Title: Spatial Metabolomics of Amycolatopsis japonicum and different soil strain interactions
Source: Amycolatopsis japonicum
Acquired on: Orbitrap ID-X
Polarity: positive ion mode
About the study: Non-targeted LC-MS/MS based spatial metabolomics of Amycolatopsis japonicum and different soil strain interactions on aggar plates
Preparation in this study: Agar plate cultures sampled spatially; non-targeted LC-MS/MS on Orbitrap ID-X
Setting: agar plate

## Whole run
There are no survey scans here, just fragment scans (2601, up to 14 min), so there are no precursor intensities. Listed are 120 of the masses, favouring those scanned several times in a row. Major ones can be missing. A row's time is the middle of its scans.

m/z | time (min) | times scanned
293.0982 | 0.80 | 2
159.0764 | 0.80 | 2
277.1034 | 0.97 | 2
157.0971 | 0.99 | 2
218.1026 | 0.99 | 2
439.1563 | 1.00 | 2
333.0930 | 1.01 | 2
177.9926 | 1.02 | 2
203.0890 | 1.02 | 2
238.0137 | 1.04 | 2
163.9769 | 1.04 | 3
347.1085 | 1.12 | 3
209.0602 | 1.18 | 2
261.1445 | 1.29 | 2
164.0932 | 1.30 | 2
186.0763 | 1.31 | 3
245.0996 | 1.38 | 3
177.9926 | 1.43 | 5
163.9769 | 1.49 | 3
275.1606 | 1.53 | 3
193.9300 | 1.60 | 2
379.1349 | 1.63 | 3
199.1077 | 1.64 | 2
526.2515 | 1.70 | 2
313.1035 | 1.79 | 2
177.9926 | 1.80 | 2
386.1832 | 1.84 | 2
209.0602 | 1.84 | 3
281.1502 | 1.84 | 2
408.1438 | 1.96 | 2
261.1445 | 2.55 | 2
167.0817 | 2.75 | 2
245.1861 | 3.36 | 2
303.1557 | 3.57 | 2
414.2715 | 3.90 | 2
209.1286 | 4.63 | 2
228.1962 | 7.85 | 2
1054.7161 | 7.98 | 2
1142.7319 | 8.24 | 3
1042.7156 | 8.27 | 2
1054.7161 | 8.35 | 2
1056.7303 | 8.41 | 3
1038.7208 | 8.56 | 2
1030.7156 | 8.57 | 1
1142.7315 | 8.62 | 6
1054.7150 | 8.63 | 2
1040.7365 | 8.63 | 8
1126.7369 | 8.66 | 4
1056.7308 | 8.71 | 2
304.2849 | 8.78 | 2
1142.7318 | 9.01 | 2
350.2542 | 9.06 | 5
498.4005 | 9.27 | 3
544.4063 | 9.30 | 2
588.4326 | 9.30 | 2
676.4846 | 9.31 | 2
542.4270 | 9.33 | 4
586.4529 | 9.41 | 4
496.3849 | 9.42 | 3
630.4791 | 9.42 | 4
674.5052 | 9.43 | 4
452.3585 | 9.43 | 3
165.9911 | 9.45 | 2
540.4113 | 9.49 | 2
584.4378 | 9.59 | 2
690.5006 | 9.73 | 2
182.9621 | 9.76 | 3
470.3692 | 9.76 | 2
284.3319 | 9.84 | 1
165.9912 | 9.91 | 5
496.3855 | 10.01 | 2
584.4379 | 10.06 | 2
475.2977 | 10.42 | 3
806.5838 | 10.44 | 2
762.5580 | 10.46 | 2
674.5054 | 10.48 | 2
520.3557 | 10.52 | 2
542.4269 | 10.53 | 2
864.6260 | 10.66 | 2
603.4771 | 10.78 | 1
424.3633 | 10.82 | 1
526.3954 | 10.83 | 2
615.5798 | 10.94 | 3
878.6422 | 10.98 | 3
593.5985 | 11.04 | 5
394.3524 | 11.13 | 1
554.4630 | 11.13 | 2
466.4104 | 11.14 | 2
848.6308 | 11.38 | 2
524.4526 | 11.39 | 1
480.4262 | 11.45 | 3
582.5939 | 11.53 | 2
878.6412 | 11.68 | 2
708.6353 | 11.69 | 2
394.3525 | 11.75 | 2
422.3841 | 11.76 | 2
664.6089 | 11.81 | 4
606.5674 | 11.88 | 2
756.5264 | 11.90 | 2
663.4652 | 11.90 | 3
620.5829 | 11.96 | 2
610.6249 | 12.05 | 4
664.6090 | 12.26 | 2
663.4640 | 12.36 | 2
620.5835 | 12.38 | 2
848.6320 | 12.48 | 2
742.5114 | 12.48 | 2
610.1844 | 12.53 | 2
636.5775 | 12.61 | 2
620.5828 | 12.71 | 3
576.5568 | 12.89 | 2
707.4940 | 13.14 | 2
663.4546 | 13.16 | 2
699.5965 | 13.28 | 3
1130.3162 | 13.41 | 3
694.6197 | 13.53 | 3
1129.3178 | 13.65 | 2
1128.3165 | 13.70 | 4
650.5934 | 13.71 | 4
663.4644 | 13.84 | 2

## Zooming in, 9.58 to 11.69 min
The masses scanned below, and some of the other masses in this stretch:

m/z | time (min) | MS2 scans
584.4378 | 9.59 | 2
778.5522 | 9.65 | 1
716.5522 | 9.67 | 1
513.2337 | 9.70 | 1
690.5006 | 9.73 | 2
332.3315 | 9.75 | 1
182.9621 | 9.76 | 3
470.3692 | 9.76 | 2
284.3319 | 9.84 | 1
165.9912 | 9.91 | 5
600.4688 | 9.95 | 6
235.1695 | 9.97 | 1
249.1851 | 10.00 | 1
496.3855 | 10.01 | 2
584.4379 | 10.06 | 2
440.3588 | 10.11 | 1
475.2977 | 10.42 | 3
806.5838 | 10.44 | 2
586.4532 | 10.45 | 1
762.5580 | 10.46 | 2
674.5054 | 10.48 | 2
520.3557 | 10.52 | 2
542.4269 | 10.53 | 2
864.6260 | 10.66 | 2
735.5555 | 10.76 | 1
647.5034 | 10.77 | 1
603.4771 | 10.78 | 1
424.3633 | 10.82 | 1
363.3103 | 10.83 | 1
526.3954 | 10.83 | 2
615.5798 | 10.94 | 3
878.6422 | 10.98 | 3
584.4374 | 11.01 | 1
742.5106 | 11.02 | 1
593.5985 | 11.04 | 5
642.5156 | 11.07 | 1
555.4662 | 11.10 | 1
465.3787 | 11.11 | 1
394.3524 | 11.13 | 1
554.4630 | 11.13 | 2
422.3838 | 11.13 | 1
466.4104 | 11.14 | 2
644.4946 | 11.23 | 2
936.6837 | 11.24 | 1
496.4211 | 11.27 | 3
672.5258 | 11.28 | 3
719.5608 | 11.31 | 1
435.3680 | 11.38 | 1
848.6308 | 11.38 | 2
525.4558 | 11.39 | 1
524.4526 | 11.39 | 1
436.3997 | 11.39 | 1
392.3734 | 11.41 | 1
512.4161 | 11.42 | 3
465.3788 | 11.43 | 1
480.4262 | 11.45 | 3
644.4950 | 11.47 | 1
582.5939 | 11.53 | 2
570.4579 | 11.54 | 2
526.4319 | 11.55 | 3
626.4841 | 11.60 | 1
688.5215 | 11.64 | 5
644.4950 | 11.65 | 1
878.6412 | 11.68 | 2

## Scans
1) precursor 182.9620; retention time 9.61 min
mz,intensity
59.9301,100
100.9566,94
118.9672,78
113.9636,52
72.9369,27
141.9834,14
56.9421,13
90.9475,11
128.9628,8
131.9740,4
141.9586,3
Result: Reads as inorganic or metal-containing ion. Confidence 0.80.

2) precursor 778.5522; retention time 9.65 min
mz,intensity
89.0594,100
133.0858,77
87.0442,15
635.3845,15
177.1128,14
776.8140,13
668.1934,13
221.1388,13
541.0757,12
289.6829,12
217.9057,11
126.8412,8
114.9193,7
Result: Likely formula C37H76O15 ([M+NH4]+, ion C37H80NO15+). This scan alone may not settle the call. Confidence 0.72.
Ranked candidates for C37H76O15 [M+NH4]+:
- CCCCCCCCCOCCOCCOCCOCCOCCOCCOCCOCCOCCOCCOCCOCCOCCOCCO: 27%
- other: 73%
Fragment ions:
- m/z 87.0442 C4H7O2+
- m/z 89.0594 C4H9O2+
- m/z 177.1128 C8H17O4+
- m/z 221.1388 C10H21O5+
- m/z 635.3845 C28H59O15+

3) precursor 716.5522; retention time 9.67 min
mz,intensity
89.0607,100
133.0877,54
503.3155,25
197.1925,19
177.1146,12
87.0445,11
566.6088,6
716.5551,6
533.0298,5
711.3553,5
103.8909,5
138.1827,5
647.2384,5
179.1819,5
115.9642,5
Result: Ion formula probably C36H78NO12+. The call may need more than this one scan.

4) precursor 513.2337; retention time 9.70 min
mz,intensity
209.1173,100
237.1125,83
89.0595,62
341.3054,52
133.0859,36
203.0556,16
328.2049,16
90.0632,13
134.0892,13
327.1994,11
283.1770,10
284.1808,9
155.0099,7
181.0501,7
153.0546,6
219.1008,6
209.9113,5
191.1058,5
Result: By mass alone: 153.0546 C8H9O3+, 89.0595 C4H9O2+. Possible markers: 89.0595 (polyethylene glycol unit).

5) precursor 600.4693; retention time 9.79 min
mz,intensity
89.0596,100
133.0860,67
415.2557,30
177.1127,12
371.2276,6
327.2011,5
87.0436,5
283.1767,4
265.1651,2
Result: [M+NH4]+ of C30H62O10; probably Polidocanol, CCCCCCCCCCCCOCCOCCOCCOCCOCCOCCOCCOCCOCCO or a near isomer. Confidence 0.85. Class: Organooxygen compounds.
Fragment ions:
- m/z 87.0436 C4H7O2+
- m/z 89.0596 C4H9O2+
- m/z 177.1127 C8H17O4+
- m/z 327.2011 C14H31O8+
- m/z 371.2276 C16H35O9+

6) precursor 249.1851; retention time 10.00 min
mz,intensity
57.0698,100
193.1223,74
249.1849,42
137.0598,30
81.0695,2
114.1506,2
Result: [M+H]+ of C16H24O2, probably 3',5'-Bis(tert-butyl)-4'-hydroxyacetophenone, CC(=O)c1cc(C(C)(C)C)c(O)c(C(C)(C)C)c1. Confidence 0.76.
Ranked candidates for C16H24O2 [M+H]+:
- 3',5'-Bis(tert-butyl)-4'-hydroxyacetophenone, CC(=O)c1cc(C(C)(C)C)c(O)c(C(C)(C)C)c1: 76%
- 1-(3,5-ditert-butyl-2-hydroxyphenyl)ethanone, CC(=O)c1cc(C(C)(C)C)cc(C(C)(C)C)c1O: 3%
- 7-tert-butyl-2,2,8-trimethyl-3,4-dihydrochromen-6-ol, Cc1c2c(cc(O)c1C(C)(C)C)CCC(C)(C)O2: 3%
- other: 18%
Fragment ions:
- m/z 57.0698 C4H9+ from *C(C)(C)C
- m/z 137.0598 C8H9O2+
- m/z 193.1223 C12H17O2+ from *c1cc(C(C)=O)cc(C(C)(C)C)c1O
- m/z 249.1849 C16H25O2+ precursor

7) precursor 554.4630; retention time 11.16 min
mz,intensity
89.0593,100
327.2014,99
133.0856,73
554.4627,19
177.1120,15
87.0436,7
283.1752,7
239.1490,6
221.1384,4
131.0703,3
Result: Likely formula C29H60O8 ([M+NH4]+, ion C29H64NO8+). Confidence 0.99.
Ranked candidates for C29H60O8 [M+NH4]+:
- CCCCCCCCCCCCCCCOCCOCCOCCOCCOCCOCCOCCO: 24%
- CCCCCCCCCCCCCC(C)OCCOCCOCCOCCOCCOCCOCCO (in silico): 6%
- other: 70%
Fragment ions:
- m/z 87.0436 C4H7O2+
- m/z 239.1490 C10H23O6+
- m/z 283.1752 C12H27O7+
- m/z 327.2014 C14H31O8+
- m/z 554.4627 C29H64NO8+ precursor

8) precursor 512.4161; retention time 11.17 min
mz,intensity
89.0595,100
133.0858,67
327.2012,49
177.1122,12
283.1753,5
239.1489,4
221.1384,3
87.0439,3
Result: Likely formula C26H54O8 ([M+NH4]+, ion C26H58NO8+). Confidence 0.96. Class: Organooxygen compounds.
Fragment ions:
- m/z 89.0595 C4H9O2+
- m/z 177.1122 C8H17O4+
- m/z 239.1489 C10H23O6+
- m/z 283.1753 C12H27O7+
- m/z 327.2012 C14H31O8+

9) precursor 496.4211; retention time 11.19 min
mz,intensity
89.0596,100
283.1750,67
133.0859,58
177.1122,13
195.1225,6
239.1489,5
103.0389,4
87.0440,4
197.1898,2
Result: Likely formula C26H54O7 ([M+NH4]+, ion C26H58NO7+). Confidence 0.92. Class: Organooxygen compounds.
Fragment ions:
- m/z 87.0440 C4H7O2+
- m/z 103.0389 C4H7O3+
- m/z 195.1225 C8H19O5+
- m/z 239.1489 C10H23O6+
- m/z 283.1750 C12H27O7+

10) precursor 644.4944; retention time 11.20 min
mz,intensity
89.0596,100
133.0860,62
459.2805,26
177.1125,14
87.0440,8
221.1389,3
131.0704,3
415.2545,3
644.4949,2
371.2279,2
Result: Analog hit: Polidocanol | CCCCCCCCCCCCOCCOCCOCCOCCOCCOCCOCCOCCOCCO | [M+NH4]+ | delta +44.0262 | +C2H4O. So [M+NH4]+ of C32H66O11. Treat the relationship as a lead only.
Fragment ions:
- m/z 87.0440 C4H7O2+
- m/z 89.0596 C4H9O2+
- m/z 131.0704 C6H11O3+
- m/z 177.1125 C8H17O4+
- m/z 221.1389 C10H21O5+
- m/z 371.2279 C16H35O9+
- m/z 415.2545 C18H39O10+
- m/z 459.2805 C20H43O11+
- m/z 644.4949 C32H70NO11+ precursor

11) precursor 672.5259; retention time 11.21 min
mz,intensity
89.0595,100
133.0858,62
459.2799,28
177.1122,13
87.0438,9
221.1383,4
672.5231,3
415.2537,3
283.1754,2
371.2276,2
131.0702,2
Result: Likely formula C34H70O11 ([M+NH4]+, ion C34H74NO11+). Confidence 0.93. Class: Organooxygen compounds.
Ranked candidates for C34H70O11 [M+NH4]+:
- CCCCCCCCCCCCCCOCCOCCOCCOCCOCCOCCOCCOCCOCCOCCO: 28%
- CCCCCCCCCCCCC(C)OCCOCCOCCOCCOCCOCCOCCOCCOCCOCCO (in silico): 5%
- other: 67%
Fragment ions:
- m/z 87.0438 C4H7O2+
- m/z 89.0595 C4H9O2+
- m/z 177.1122 C8H17O4+
- m/z 459.2799 C20H43O11+
- m/z 672.5231 C34H74NO11+ precursor

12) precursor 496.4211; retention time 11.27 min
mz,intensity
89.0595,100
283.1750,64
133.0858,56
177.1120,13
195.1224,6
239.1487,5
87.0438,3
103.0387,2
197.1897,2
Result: Likely formula C26H54O7 ([M+NH4]+, ion C26H58NO7+). Confidence 0.92.
Fragment ions:
- m/z 195.1224 C8H19O5+
- m/z 239.1487 C10H23O6+
- m/z 283.1750 C12H27O7+

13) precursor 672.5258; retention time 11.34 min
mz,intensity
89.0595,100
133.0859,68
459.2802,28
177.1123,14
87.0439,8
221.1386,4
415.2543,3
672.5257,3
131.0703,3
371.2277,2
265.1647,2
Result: Likely formula C34H70O11 ([M+NH4]+, ion C34H74NO11+). Confidence 0.93. Class: Organooxygen compounds.
Ranked candidates for C34H70O11 [M+NH4]+:
- CCCCCCCCCCCCCCOCCOCCOCCOCCOCCOCCOCCOCCOCCOCCO: 28%
- CCCCCCCCCCCCC(C)OCCOCCOCCOCCOCCOCCOCCOCCOCCOCCO (in silico): 5%
- other: 67%
Fragment ions:
- m/z 87.0439 C4H7O2+
- m/z 89.0595 C4H9O2+
- m/z 177.1123 C8H17O4+
- m/z 459.2802 C20H43O11+
- m/z 672.5257 C34H74NO11+ precursor

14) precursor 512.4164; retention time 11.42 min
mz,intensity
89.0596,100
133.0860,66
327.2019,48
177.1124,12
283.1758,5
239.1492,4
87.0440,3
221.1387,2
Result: Likely formula C26H54O8 ([M+NH4]+, ion C26H58NO8+). Confidence 0.96. Class: Organooxygen compounds.
Fragment ions:
- m/z 89.0596 C4H9O2+
- m/z 177.1124 C8H17O4+
- m/z 239.1492 C10H23O6+
- m/z 327.2019 C14H31O8+

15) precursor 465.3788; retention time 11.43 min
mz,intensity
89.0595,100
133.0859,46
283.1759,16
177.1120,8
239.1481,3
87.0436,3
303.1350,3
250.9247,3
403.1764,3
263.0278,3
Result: Likely formula C25H52O7 ([M+H]+, ion C25H53O7+). Confidence 0.99. Class: Organooxygen compounds.
Ranked candidates for C25H52O7 [M+H]+:
- CCCCCCCCCCCCCOCCOCCOCCOCCOCCOCCO: 18%
- CCCCCCCCCCCC(C)OCCOCCOCCOCCOCCOCCO (in silico): 9%
- other: 73%

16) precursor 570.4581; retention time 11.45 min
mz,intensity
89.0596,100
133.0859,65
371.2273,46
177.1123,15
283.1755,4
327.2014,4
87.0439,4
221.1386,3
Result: Likely formula C29H60O9 ([M+NH4]+, ion C29H64NO9+). Confidence 0.96. Class: Organooxygen compounds.
Ranked candidates for C29H60O9 [M+NH4]+:
- CCCCCCCCCCCC(C)OCCOCCOCCOCCOCCOCCOCCOCCO: 26%
- CCCCCCCCCCCCCOCCOCCOCCOCCOCCOCCOCCOCCO: 14%
- CCCCCCCCCCC(CC)OCCOCCOCCOCCOCCOCCOCCOCCO (in silico): 4%
- CCCCCCC(CCCCCC)OCCOCCOCCOCCOCCOCCOCCOCCO (in silico): 3%
- other: 53%
Fragment ions:
- m/z 87.0439 C4H7O2+
- m/z 89.0596 C4H9O2+
- m/z 177.1123 C8H17O4+
- m/z 283.1755 C12H27O7+
- m/z 327.2014 C14H31O8+
- m/z 371.2273 C16H35O9+

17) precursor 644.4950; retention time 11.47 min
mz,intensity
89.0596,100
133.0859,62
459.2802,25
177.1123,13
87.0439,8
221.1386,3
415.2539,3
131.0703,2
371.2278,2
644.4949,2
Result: Level 3: related to the [M+NH4]+ ion of Polidocanol, CCCCCCCCCCCCOCCOCCOCCOCCOCCOCCOCCOCCOCCO, with +C2H4O (+44.0262 Da). Formula C32H66O11, [M+NH4]+. The formula is firmer than the structure.
Fragment ions:
- m/z 87.0439 C4H7O2+
- m/z 89.0596 C4H9O2+
- m/z 131.0703 C6H11O3+
- m/z 177.1123 C8H17O4+
- m/z 221.1386 C10H21O5+
- m/z 371.2278 C16H35O9+
- m/z 415.2539 C18H39O10+
- m/z 459.2802 C20H43O11+
- m/z 644.4949 C32H70NO11+ precursor

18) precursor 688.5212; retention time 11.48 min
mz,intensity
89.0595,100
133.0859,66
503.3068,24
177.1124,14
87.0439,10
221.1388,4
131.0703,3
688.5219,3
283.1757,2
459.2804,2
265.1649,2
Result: Level 3: related to the [M+NH4]+ ion of Polidocanol, CCCCCCCCCCCCOCCOCCOCCOCCOCCOCCOCCOCCOCCO, with +C4H8O2 (+88.0524 Da). Likely C34H70O12, observed as [M+NH4]+. The scaffold is a hypothesis.
Fragment ions:
- m/z 87.0439 C4H7O2+
- m/z 89.0595 C4H9O2+
- m/z 131.0703 C6H11O3+
- m/z 177.1124 C8H17O4+
- m/z 221.1388 C10H21O5+
- m/z 265.1649 C12H25O6+
- m/z 283.1757 C12H27O7+
- m/z 459.2804 C20H43O11+
- m/z 503.3068 C22H47O12+
- m/z 688.5219 C34H74NO12+ precursor

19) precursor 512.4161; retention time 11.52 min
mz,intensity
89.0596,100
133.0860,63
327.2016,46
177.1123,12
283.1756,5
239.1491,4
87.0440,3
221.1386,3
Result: Likely formula C26H54O8 ([M+NH4]+, ion C26H58NO8+). Confidence 0.96. Class: Organooxygen compounds.
Fragment ions:
- m/z 89.0596 C4H9O2+
- m/z 177.1123 C8H17O4+
- m/z 239.1491 C10H23O6+
- m/z 283.1756 C12H27O7+
- m/z 327.2016 C14H31O8+

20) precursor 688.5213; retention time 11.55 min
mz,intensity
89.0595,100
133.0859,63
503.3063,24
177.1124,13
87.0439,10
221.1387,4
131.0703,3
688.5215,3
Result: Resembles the [M+NH4]+ spectrum of Polidocanol (CCCCCCCCCCCCOCCOCCOCCOCCOCCOCCOCCOCCOCCO, m/z 600.4681); the precursor differs by +C4H8O2. So [M+NH4]+ of C34H70O12. Treat the relationship as a lead only.
Fragment ions:
- m/z 87.0439 C4H7O2+
- m/z 89.0595 C4H9O2+
- m/z 131.0703 C6H11O3+
- m/z 177.1124 C8H17O4+
- m/z 221.1387 C10H21O5+
- m/z 503.3063 C22H47O12+
- m/z 688.5215 C34H74NO12+ precursor

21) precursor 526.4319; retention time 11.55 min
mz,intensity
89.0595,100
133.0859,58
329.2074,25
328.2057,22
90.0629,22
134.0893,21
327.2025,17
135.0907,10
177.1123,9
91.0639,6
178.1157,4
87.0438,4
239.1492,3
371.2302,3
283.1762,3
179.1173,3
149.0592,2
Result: Likely formula C27H56O8 ([M+NH4]+, ion C27H60NO8+). Confidence 0.91. Class: Organooxygen compounds.
Ranked candidates for C27H56O8 [M+NH4]+:
- CCCCCCCCCCCCCOCCOCCOCCOCCOCCOCCOCCO: 18%
- CCCCCCCCCCCC(C)OCCOCCOCCOCCOCCOCCOCCO (in silico): 6%
- other: 76%

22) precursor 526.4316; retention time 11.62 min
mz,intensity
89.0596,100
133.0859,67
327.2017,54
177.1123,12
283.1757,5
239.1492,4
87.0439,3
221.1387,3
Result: Likely formula C27H56O8 ([M+NH4]+, ion C27H60NO8+). Confidence 0.99.
Ranked candidates for C27H56O8 [M+NH4]+:
- CCCCCCCCCCCCCOCCOCCOCCOCCOCCOCCOCCO: 19%
- CCCCCCCCCCCC(C)OCCOCCOCCOCCOCCOCCOCCO (in silico): 10%
- other: 71%
Fragment ions:
- m/z 239.1492 C10H23O6+
- m/z 283.1757 C12H27O7+
- m/z 327.2017 C14H31O8+

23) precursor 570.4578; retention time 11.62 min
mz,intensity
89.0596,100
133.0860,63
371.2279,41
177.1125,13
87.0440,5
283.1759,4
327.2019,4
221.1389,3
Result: Likely formula C29H60O9 ([M+NH4]+, ion C29H64NO9+). Confidence 0.96. Class: Organooxygen compounds.
Ranked candidates for C29H60O9 [M+NH4]+:
- CCCCCCCCCCCC(C)OCCOCCOCCOCCOCCOCCOCCOCCO: 26%
- CCCCCCCCCCCCCOCCOCCOCCOCCOCCOCCOCCOCCO: 14%
- CCCCCCCCCCC(CC)OCCOCCOCCOCCOCCOCCOCCOCCO (in silico): 4%
- CCCCCCC(CCCCCC)OCCOCCOCCOCCOCCOCCOCCOCCO (in silico): 3%
- other: 53%
Fragment ions:
- m/z 87.0440 C4H7O2+
- m/z 89.0596 C4H9O2+
- m/z 177.1125 C8H17O4+
- m/z 371.2279 C16H35O9+

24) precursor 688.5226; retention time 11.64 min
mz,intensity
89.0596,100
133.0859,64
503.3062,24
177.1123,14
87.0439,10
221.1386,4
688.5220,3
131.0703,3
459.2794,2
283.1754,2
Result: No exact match. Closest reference: Polidocanol, CCCCCCCCCCCCOCCOCCOCCOCCOCCOCCOCCOCCOCCO ([M+NH4]+ 600.4681), shifted by +88.0524 (+C4H8O2). Ion C34H74NO12+, neutral C34H70O12. The formula is firmer than the structure.
Fragment ions:
- m/z 87.0439 C4H7O2+
- m/z 89.0596 C4H9O2+
- m/z 131.0703 C6H11O3+
- m/z 177.1123 C8H17O4+
- m/z 221.1386 C10H21O5+
- m/z 283.1754 C12H27O7+
- m/z 503.3062 C22H47O12+
- m/z 688.5220 C34H74NO12+ precursor

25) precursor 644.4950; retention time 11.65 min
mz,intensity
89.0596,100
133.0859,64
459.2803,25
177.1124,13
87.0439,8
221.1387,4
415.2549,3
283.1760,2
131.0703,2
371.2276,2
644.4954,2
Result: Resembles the [M+NH4]+ spectrum of Polidocanol (CCCCCCCCCCCCOCCOCCOCCOCCOCCOCCOCCOCCOCCO, m/z 600.4681); the precursor differs by +C2H4O. Ion C32H70NO11+, neutral C32H66O11. The formula is firmer than the structure.
Fragment ions:
- m/z 87.0439 C4H7O2+
- m/z 89.0596 C4H9O2+
- m/z 131.0703 C6H11O3+
- m/z 177.1124 C8H17O4+
- m/z 221.1387 C10H21O5+
- m/z 371.2276 C16H35O9+
- m/z 459.2803 C20H43O11+
- m/z 644.4954 C32H70NO11+ precursor

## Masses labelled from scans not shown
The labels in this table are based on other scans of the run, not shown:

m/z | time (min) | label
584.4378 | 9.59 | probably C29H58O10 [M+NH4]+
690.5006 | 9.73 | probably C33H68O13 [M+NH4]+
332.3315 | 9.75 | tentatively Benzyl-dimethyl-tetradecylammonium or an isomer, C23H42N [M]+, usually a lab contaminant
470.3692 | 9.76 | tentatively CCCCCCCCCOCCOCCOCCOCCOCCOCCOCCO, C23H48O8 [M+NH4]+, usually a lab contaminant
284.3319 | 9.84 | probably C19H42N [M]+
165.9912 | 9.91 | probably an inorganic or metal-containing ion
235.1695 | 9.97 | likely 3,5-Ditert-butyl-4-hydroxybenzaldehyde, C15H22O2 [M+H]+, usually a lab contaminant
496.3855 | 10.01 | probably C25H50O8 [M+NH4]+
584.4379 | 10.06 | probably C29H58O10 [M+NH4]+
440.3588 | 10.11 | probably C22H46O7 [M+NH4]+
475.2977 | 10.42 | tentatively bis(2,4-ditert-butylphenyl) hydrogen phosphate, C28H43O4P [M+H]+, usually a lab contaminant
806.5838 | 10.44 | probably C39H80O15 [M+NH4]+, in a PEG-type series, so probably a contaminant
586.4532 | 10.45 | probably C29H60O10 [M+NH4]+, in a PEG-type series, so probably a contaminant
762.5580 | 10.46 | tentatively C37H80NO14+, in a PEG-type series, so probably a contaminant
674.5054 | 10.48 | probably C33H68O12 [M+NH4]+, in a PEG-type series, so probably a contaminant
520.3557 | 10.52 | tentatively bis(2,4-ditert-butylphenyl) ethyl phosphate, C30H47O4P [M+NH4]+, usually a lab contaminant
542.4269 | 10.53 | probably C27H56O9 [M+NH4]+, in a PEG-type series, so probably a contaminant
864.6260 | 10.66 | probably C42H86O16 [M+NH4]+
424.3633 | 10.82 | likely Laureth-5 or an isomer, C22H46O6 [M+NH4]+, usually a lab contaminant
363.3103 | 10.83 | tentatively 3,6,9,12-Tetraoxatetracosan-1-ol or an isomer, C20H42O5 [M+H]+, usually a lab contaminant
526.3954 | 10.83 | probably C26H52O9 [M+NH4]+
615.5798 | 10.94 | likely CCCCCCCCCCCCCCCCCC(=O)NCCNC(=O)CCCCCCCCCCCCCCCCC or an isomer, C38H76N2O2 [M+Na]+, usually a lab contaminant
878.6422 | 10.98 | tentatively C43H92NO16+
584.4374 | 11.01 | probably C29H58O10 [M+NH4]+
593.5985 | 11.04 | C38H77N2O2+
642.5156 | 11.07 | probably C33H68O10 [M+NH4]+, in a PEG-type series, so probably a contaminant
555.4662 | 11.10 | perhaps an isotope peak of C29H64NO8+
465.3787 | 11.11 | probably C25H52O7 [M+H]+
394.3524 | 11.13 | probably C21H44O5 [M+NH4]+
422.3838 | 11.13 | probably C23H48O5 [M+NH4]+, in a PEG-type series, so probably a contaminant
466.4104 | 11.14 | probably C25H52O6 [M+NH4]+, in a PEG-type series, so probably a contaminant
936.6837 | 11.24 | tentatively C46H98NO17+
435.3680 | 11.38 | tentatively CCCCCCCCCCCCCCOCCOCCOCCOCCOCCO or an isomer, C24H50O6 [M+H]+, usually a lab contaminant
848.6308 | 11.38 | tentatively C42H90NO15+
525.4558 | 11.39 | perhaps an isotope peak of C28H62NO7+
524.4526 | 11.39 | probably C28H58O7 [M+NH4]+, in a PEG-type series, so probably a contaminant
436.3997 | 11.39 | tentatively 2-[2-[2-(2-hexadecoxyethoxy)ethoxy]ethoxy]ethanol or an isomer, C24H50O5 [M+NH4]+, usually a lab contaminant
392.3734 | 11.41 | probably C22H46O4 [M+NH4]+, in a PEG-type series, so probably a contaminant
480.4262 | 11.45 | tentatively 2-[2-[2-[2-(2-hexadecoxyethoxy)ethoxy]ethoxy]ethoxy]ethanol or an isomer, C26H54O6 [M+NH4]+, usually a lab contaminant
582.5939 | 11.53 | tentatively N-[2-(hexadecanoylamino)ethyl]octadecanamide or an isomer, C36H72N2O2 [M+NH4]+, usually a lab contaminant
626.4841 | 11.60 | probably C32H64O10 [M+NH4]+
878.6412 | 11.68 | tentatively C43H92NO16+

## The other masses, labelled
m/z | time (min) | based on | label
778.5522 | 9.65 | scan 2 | probably C37H76O15 [M+NH4]+
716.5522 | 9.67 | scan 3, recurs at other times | tentatively C36H78NO12+ (perhaps background, or a peak's tail)
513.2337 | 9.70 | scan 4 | unassigned
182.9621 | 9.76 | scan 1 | probably an inorganic or metal-containing ion
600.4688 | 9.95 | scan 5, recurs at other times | likely Polidocanol or an isomer, C30H62O10 [M+NH4]+, usually a lab contaminant (perhaps background, or a peak's tail)
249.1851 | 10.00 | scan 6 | likely 3',5'-Bis(tert-butyl)-4'-hydroxyacetophenone, C16H24O2 [M+H]+, usually a lab contaminant
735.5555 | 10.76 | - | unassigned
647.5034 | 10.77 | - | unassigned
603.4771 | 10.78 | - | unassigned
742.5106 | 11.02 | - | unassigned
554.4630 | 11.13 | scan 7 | probably C29H60O8 [M+NH4]+, in a PEG-type series, so probably a contaminant
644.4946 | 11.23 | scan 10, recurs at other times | probably C32H66O11 [M+NH4]+ (perhaps background, or a peak's tail)
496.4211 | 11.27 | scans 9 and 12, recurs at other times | probably C26H54O7 [M+NH4]+ (perhaps background, or a peak's tail)
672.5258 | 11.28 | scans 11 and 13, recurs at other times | probably C34H70O11 [M+NH4]+ (perhaps background, or a peak's tail)
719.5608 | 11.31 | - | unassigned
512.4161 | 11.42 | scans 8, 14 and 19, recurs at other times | probably C26H54O8 [M+NH4]+ (perhaps background, or a peak's tail)
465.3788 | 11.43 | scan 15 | probably C25H52O7 [M+H]+
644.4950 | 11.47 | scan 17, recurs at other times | probably C32H66O11 [M+NH4]+ (perhaps background, or a peak's tail)
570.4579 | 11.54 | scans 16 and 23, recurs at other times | probably C29H60O9 [M+NH4]+ (perhaps background, or a peak's tail)
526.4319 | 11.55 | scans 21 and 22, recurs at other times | probably C27H56O8 [M+NH4]+ (perhaps background, or a peak's tail)
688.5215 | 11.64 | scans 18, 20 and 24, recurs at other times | probably C34H70O12 [M+NH4]+ (perhaps background, or a peak's tail)
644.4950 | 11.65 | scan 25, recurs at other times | probably C32H66O11 [M+NH4]+ (perhaps background, or a peak's tail)